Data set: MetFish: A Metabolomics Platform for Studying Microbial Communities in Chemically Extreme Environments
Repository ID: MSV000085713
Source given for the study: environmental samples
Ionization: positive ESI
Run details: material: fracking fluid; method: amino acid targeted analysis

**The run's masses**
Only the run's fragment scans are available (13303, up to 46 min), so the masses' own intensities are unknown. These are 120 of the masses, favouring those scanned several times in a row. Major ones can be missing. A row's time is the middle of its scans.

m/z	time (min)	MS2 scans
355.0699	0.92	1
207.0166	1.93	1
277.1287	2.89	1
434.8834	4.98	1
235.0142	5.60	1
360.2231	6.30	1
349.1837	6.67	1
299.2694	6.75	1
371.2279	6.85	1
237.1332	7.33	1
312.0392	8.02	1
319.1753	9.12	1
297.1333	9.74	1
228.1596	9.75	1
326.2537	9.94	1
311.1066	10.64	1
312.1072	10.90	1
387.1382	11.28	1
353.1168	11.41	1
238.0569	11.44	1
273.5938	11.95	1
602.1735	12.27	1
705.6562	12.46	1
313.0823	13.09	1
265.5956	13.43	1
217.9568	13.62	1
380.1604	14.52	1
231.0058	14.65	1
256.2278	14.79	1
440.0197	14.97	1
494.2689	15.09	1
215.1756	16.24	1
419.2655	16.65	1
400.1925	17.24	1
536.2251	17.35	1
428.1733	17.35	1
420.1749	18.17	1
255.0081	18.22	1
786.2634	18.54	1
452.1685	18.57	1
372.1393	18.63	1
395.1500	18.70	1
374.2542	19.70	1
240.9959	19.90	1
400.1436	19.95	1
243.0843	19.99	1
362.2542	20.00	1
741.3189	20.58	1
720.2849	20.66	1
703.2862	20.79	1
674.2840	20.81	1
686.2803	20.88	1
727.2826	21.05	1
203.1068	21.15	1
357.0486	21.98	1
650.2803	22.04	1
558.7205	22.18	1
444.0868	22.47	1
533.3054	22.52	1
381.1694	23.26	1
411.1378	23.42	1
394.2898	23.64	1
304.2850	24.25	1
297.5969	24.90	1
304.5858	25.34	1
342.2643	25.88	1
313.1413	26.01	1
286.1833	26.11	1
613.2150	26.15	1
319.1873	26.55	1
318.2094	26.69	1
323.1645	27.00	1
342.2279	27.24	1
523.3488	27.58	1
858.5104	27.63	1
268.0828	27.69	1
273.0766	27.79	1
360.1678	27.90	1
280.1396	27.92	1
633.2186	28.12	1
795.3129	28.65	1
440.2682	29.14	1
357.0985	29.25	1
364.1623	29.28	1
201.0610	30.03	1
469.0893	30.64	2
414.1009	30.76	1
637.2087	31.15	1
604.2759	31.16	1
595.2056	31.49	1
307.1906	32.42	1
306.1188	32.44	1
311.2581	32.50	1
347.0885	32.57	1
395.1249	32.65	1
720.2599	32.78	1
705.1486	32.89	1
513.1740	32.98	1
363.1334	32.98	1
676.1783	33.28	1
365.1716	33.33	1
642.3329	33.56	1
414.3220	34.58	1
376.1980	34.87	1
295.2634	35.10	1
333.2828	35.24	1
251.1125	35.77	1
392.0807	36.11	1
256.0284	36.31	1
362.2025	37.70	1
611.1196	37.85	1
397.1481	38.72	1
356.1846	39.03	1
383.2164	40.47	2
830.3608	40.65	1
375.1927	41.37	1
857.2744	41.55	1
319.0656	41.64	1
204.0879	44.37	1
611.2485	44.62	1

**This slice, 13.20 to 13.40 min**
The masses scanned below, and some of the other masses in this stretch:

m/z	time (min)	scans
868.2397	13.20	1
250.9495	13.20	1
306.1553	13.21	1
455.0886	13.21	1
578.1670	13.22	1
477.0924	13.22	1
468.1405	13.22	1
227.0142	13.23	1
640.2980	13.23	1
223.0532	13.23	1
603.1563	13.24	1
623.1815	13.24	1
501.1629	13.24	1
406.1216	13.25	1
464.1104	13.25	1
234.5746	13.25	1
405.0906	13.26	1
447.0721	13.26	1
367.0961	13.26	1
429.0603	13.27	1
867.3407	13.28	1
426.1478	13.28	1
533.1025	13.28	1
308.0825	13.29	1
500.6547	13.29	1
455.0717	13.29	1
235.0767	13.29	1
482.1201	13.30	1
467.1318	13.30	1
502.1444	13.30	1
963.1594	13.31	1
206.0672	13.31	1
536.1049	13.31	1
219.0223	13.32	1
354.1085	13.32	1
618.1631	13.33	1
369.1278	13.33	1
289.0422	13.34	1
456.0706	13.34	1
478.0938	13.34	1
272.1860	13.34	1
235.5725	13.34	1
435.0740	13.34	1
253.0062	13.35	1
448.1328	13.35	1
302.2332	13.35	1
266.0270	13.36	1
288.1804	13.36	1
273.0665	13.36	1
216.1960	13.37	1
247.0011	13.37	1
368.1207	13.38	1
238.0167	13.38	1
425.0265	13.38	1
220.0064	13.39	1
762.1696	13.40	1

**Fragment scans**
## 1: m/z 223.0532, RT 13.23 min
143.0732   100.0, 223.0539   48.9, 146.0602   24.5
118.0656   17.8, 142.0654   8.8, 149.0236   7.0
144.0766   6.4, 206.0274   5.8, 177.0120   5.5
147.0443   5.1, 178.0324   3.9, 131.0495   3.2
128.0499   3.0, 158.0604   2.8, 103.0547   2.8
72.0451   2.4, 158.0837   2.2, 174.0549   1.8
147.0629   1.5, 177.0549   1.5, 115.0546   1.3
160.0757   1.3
C10H11N2O2S+; most likely C10H10N2O2S as [M+H]+. No structure assigned. (p = 0.77).
Peak assignments:
- 118.0656 C8H8N+ (loss of C2H3NO2S)
- 142.0654 C10H8N+ (loss of H3NO2S)
- 143.0732 C10H9N+•
- 146.0602 C9H8NO+ (loss of CH3NOS)
- 147.0443 C9H7O2+ (loss of CH4N2S)
- 177.0120 C8H5N2OS+ (loss of C2H6O)
- 206.0274 C10H8NO2S+ (loss of NH3)
- 223.0539 C10H11N2O2S+ (precursor)
Ranked candidates for C10H10N2O2S [M+H]+:
- 5-aminonaphthalene-2-sulfonamide, Nc1cccc2cc(S(N)(=O)=O)ccc12 (17%)
- none of these (83%)

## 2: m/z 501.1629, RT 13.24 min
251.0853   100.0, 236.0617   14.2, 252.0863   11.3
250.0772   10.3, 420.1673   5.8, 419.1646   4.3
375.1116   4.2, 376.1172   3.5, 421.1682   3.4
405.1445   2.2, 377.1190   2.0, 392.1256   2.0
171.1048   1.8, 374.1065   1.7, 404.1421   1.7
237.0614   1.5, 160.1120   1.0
[2M+H]+ of C12H14N2O2S, probably Dansylamide, CN(C)c1cccc2c(S(N)(=O)=O)cccc12. This ion alone may not settle the call. (p = 0.79).
Peak assignments:
- 236.0617 C11H12N2O2S+•
- 251.0853 C12H15N2O2S+
- 375.1116 C20H23O3S2+ (loss of C4H6N4O)

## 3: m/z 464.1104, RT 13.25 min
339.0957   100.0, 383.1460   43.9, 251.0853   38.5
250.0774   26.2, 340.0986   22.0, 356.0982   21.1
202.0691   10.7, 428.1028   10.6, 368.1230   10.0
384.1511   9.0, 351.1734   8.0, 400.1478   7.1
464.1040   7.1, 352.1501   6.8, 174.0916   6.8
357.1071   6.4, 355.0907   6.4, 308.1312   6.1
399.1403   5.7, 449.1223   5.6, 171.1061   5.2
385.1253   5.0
Best ion formula, uncertain: C24H22N3O3S2+. This ion alone may not settle the call. (p = 0.70).
Peak assignments:
- 202.0691 C12H12NS+
- 250.0774 C12H14N2O2S+•
- 251.0853 C12H15N2O2S+
- 339.0957 C22H15N2S+ (loss of C2H7NO3S)
- 355.0907 C22H15N2OS+ (loss of C2H7NO2S)
- 356.0982 C22H16N2OS+•
- 357.1071 C22H17N2OS+ (loss of C2H5NO2S)
- 368.1230 C23H18N3S+ (loss of CH4O3S)
- 383.1460 C24H21N3S+•

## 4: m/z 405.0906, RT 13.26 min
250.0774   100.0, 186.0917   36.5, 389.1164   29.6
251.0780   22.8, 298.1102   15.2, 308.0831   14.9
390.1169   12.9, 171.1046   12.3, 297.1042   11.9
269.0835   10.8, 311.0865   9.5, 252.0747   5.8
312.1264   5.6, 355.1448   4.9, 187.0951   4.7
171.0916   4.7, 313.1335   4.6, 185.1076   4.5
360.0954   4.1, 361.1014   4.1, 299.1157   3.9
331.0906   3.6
Ranked ion formulas (unconfirmed): C14H21N4O6S2+, score 0.11. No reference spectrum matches.

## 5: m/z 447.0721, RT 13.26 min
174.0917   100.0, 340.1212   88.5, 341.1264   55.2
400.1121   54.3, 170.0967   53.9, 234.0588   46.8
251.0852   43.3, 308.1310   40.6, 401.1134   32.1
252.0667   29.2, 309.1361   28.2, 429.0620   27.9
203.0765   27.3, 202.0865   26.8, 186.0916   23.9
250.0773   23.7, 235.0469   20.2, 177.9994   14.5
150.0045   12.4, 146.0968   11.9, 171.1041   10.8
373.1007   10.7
Mass differences fit H2O to 429.0620. Low-mass fragments fit 146.0968 C10H12N+. No formula scored well. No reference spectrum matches.

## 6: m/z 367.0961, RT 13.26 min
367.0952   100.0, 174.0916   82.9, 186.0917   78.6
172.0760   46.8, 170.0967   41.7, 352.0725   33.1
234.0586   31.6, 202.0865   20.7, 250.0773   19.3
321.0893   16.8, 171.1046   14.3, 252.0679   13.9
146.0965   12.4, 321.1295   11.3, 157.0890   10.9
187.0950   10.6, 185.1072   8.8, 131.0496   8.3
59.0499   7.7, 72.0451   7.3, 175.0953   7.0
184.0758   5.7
Low-mass fragments fit 146.0965 C10H12N+, 72.0451 C3H6NO+, 59.0499 C3H7O+. No formula scored well. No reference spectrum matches.

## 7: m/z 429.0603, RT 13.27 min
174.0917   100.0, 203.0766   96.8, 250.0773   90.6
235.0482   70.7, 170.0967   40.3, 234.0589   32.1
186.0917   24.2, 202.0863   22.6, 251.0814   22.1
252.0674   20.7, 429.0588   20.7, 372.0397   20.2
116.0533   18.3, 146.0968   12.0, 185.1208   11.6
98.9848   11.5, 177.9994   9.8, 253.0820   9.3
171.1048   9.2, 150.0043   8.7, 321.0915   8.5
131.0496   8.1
Low-mass fragments fit 146.0968 C10H12N+. No formula scored well. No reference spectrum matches.

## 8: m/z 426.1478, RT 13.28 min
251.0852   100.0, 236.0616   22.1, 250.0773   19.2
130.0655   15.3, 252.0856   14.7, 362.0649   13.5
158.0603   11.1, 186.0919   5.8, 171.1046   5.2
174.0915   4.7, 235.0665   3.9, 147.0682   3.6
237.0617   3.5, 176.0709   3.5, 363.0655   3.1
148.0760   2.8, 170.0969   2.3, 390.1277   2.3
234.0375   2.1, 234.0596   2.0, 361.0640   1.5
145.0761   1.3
C22H24N3O4S+; most likely C22H23N3O4S as [M+H]+. No structure assigned. (p = 0.83).
Peak assignments:
- 130.0655 C9H8N+
- 158.0603 C10H8NO+
- 186.0919 C12H12NO+
- 236.0616 C11H12N2O2S+•
- 250.0773 C12H14N2O2S+•
- 251.0852 C12H15N2O2S+ (loss of C10H9NO2)

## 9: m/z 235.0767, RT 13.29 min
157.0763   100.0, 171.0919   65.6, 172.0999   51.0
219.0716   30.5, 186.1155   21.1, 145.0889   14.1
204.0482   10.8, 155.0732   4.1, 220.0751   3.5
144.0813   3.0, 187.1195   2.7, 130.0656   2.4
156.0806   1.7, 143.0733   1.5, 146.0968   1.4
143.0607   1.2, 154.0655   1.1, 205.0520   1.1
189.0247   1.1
Low-mass fragments fit 157.0763 C10H9N2+. No formula scored well. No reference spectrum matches.

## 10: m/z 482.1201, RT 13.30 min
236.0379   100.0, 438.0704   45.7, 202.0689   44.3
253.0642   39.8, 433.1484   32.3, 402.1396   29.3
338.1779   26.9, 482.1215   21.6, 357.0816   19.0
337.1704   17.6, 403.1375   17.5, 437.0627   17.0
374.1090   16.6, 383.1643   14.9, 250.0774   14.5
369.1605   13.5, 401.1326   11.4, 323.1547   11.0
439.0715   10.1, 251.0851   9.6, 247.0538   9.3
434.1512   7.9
C24H24N3O4S2+; most likely C24H23N3O4S2 as [M+H]+. No structure assigned. (p = 0.72).
Peak assignments:
- 202.0689 C12H12NS+
- 247.0538 C12H11N2O2S+
- 250.0774 C12H14N2O2S+•
- 251.0851 C12H15N2O2S+
- 323.1547 C23H19N2+ (loss of CH5NO4S2)
- 337.1704 C21H23NO3+•
- 357.0816 C14H19N3O4S2+•
- 369.1605 C24H21N2O2+ (loss of H3NO2S2)
- 374.1090 C22H18N2O2S+•
- 383.1643 C24H21N3O2+•
- 401.1326 C24H21N2O2S+ (loss of H3NO2S)
- 403.1375 C23H21N3O2S+•
- 433.1484 C24H23N3O3S+•
- 482.1215 C24H24N3O4S2+ (precursor)

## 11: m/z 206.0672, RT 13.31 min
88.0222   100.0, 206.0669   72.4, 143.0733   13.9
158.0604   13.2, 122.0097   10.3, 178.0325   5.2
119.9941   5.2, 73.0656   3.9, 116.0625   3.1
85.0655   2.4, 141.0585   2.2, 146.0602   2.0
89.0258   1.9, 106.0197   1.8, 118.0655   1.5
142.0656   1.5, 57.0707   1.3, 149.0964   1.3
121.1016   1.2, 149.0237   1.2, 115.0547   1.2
Best ion formula, uncertain: C8H16NOS2+. (p = 0.68).
Peak assignments:
- 88.0222 C3H6NS+ (loss of C5H10OS)
- 119.9941 C3H6NS2+ (loss of C5H10O)
- 122.0097 C3H8NS2+ (loss of C5H8O)
- 206.0669 C8H16NOS2+ (precursor)

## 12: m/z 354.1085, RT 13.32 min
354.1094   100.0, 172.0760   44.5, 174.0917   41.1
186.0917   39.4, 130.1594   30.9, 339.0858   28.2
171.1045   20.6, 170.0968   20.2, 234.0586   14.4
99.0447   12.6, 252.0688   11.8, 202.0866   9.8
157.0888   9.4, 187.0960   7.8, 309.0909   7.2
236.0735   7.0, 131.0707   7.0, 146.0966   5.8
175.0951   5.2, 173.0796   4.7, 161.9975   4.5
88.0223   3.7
Probably not a sample metabolite as such: calcium adduct ion, CaC18H22N2OS+. (p = 0.53)

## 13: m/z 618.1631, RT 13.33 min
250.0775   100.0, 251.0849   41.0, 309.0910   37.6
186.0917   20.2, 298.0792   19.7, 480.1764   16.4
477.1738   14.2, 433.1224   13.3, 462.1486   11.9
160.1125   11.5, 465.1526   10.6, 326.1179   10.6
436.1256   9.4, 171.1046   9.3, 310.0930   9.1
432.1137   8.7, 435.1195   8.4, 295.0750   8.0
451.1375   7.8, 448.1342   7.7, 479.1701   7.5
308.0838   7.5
Low-mass fragments fit 160.1125 C11H14N+. No formula scored well. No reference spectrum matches.

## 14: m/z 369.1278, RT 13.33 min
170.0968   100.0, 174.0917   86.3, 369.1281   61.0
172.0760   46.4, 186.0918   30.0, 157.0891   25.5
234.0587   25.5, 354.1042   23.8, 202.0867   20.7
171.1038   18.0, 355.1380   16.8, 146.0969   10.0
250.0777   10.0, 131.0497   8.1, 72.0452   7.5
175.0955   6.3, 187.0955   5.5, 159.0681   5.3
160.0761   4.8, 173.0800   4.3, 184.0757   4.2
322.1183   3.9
Low-mass fragments fit 146.0969 C10H12N+, 72.0452 C3H6NO+. Ranked ion formulas (unconfirmed): C20H21N2O3S+, score 0.23. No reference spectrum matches.

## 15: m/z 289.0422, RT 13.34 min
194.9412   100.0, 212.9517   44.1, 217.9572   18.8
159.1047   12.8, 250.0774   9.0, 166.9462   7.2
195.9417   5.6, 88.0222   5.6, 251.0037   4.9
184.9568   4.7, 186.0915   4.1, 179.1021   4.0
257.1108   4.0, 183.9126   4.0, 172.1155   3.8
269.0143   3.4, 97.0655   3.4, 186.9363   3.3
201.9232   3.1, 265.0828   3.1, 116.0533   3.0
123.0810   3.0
Reads as inorganic or metal-containing ion. (p = 0.80)

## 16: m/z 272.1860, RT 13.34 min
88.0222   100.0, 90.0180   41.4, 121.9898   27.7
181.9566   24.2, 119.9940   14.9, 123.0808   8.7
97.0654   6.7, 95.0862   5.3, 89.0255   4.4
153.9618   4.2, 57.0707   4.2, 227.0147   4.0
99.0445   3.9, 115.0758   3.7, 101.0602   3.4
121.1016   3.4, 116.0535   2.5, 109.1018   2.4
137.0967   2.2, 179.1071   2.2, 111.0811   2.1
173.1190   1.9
Best ion formula, uncertain: C14H26NO4+. This ion alone may not settle the call. Much of the strong signal is not assigned to this ion.

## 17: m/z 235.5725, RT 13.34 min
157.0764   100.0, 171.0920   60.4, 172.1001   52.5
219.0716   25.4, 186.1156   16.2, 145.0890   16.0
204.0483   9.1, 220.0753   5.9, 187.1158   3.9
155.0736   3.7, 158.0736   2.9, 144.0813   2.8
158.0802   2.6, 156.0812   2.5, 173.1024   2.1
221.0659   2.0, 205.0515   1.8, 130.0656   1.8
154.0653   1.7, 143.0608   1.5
No formula scored well. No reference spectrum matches.

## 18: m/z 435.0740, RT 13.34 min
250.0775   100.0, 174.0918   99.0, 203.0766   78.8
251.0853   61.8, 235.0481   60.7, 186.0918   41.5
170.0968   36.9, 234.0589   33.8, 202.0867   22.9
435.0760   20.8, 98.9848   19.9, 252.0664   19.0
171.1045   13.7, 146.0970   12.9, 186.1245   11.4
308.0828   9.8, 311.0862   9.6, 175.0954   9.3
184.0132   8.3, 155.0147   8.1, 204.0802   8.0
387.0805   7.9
Low-mass fragments fit 146.0970 C10H12N+. No formula scored well. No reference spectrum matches.

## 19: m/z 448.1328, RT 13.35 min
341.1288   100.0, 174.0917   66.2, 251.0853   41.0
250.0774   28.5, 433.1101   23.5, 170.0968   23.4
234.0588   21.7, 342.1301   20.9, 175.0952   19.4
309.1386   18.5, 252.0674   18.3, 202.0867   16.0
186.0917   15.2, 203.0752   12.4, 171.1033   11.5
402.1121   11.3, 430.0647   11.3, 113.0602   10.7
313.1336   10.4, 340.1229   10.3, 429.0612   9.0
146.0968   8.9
Low-mass fragments fit 146.0968 C10H12N+, 113.0602 C6H9O2+. Ranked ion formulas (unconfirmed): C24H22N3O4S+, score 0.41. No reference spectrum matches.

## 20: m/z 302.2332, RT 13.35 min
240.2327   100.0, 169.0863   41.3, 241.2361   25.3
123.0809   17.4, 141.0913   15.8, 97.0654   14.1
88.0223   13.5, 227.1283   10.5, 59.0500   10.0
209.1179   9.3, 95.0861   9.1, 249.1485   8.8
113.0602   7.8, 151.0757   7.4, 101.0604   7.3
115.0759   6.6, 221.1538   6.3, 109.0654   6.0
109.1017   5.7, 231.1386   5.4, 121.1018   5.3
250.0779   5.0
Best ion formula, uncertain: C16H32NO4+. (p = 0.78).
Peak assignments:
- 59.0500 C3H7O+
- 95.0861 C7H11+
- 97.0654 C6H9O+
- 101.0604 C5H9O2+
- 109.0654 C7H9O+
- 109.1017 C8H13+ (loss of C8H19NO4)
- 113.0602 C6H9O2+ (loss of C10H23NO2)
- 115.0759 C6H11O2+ (loss of C10H21NO2)
- 121.1018 C9H13+
- 123.0809 C8H11O+
- 141.0913 C8H13O2+ (loss of C8H19NO2)
- 151.0757 C9H11O2+
- 221.1538 C14H21O2+
- 240.2327 C15H30NO+ (loss of CH2O3)

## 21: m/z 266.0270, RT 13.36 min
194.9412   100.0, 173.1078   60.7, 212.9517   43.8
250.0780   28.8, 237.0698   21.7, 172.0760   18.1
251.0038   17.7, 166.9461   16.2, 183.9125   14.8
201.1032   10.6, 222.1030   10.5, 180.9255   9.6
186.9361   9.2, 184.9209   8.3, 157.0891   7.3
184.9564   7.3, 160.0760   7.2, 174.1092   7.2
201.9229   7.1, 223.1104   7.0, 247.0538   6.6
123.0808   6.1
No formula scored well. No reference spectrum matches.

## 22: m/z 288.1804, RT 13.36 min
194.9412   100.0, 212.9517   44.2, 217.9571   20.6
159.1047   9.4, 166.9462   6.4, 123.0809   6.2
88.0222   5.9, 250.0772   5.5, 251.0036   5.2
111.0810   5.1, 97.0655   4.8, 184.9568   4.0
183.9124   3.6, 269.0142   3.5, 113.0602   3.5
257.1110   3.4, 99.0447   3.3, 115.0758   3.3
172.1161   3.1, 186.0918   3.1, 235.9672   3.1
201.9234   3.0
Low-mass fragments fit 123.0809 C8H11O+, 111.0810 C7H11O+. No formula scored well. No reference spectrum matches.

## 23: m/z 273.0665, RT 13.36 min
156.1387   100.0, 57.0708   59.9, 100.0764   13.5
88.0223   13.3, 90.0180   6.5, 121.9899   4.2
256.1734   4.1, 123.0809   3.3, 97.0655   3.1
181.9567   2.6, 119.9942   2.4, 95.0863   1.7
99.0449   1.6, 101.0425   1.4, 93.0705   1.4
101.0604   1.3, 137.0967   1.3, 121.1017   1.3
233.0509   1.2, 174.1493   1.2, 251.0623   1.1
Best ion formula, uncertain: C12H14N2NaO2S+. This ion alone may not settle the call. Much of the strong signal is not assigned to this ion.

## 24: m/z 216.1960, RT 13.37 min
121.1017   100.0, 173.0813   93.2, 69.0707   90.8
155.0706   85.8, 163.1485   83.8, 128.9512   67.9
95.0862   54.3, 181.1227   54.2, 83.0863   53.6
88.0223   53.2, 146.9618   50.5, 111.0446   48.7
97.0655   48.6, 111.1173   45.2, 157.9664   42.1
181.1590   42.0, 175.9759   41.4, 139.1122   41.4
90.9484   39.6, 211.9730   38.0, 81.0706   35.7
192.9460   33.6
Composition C12H26NO2+; not identified further.

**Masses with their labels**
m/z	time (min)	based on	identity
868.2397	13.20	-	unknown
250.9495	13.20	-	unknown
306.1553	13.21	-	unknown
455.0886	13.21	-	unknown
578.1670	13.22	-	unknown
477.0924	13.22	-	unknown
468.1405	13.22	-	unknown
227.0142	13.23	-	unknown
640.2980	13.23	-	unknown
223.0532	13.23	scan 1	probably C10H10N2O2S [M+H]+
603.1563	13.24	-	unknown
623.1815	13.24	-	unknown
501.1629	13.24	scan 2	likely Dansylamide, C12H14N2O2S [2M+H]+
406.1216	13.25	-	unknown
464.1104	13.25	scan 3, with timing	probably [M+H-H2O]+ of the molecule that gives 482.1201 (C24H23N3O4S2)
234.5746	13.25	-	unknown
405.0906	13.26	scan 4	unknown
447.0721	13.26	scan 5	unknown
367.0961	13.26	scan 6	unknown
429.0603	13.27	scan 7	unknown
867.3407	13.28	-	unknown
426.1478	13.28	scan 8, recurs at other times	probably C22H23N3O4S [M+H]+ (perhaps background, or a peak's tail)
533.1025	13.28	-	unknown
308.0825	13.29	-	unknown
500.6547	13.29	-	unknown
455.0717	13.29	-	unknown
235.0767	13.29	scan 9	unknown
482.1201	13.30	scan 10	probably C24H23N3O4S2 [M+H]+
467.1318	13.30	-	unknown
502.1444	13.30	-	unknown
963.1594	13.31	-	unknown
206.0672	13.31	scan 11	tentatively C8H16NOS2+
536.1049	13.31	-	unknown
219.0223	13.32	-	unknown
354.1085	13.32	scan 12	probably a calcium adduct ion
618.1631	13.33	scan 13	unknown
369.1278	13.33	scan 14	unknown
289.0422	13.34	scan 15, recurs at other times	probably an inorganic or metal-containing ion (perhaps background, or a peak's tail)
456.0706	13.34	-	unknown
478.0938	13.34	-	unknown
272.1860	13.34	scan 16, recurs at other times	tentatively C14H26NO4+ (the spectrum may be mixed) (perhaps background, or a peak's tail)
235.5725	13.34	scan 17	unknown
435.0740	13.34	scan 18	unknown
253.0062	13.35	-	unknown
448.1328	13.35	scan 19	unknown
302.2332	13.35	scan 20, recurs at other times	tentatively C16H32NO4+ (perhaps background, or a peak's tail)
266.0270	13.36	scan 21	unknown
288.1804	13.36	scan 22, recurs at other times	unknown (perhaps background, or a peak's tail)
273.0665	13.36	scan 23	tentatively C12H14N2NaO2S+ (the spectrum may be mixed)
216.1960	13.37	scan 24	probably C12H26NO2+
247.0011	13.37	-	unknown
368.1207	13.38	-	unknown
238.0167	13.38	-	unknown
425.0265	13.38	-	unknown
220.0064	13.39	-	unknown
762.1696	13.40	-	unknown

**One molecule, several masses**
- At 13.30 min, 2 masses probably come from one molecule, C24H23N3O4S2: 482.1201 [M+H]+ and 464.1104 [M+H-H2O]+.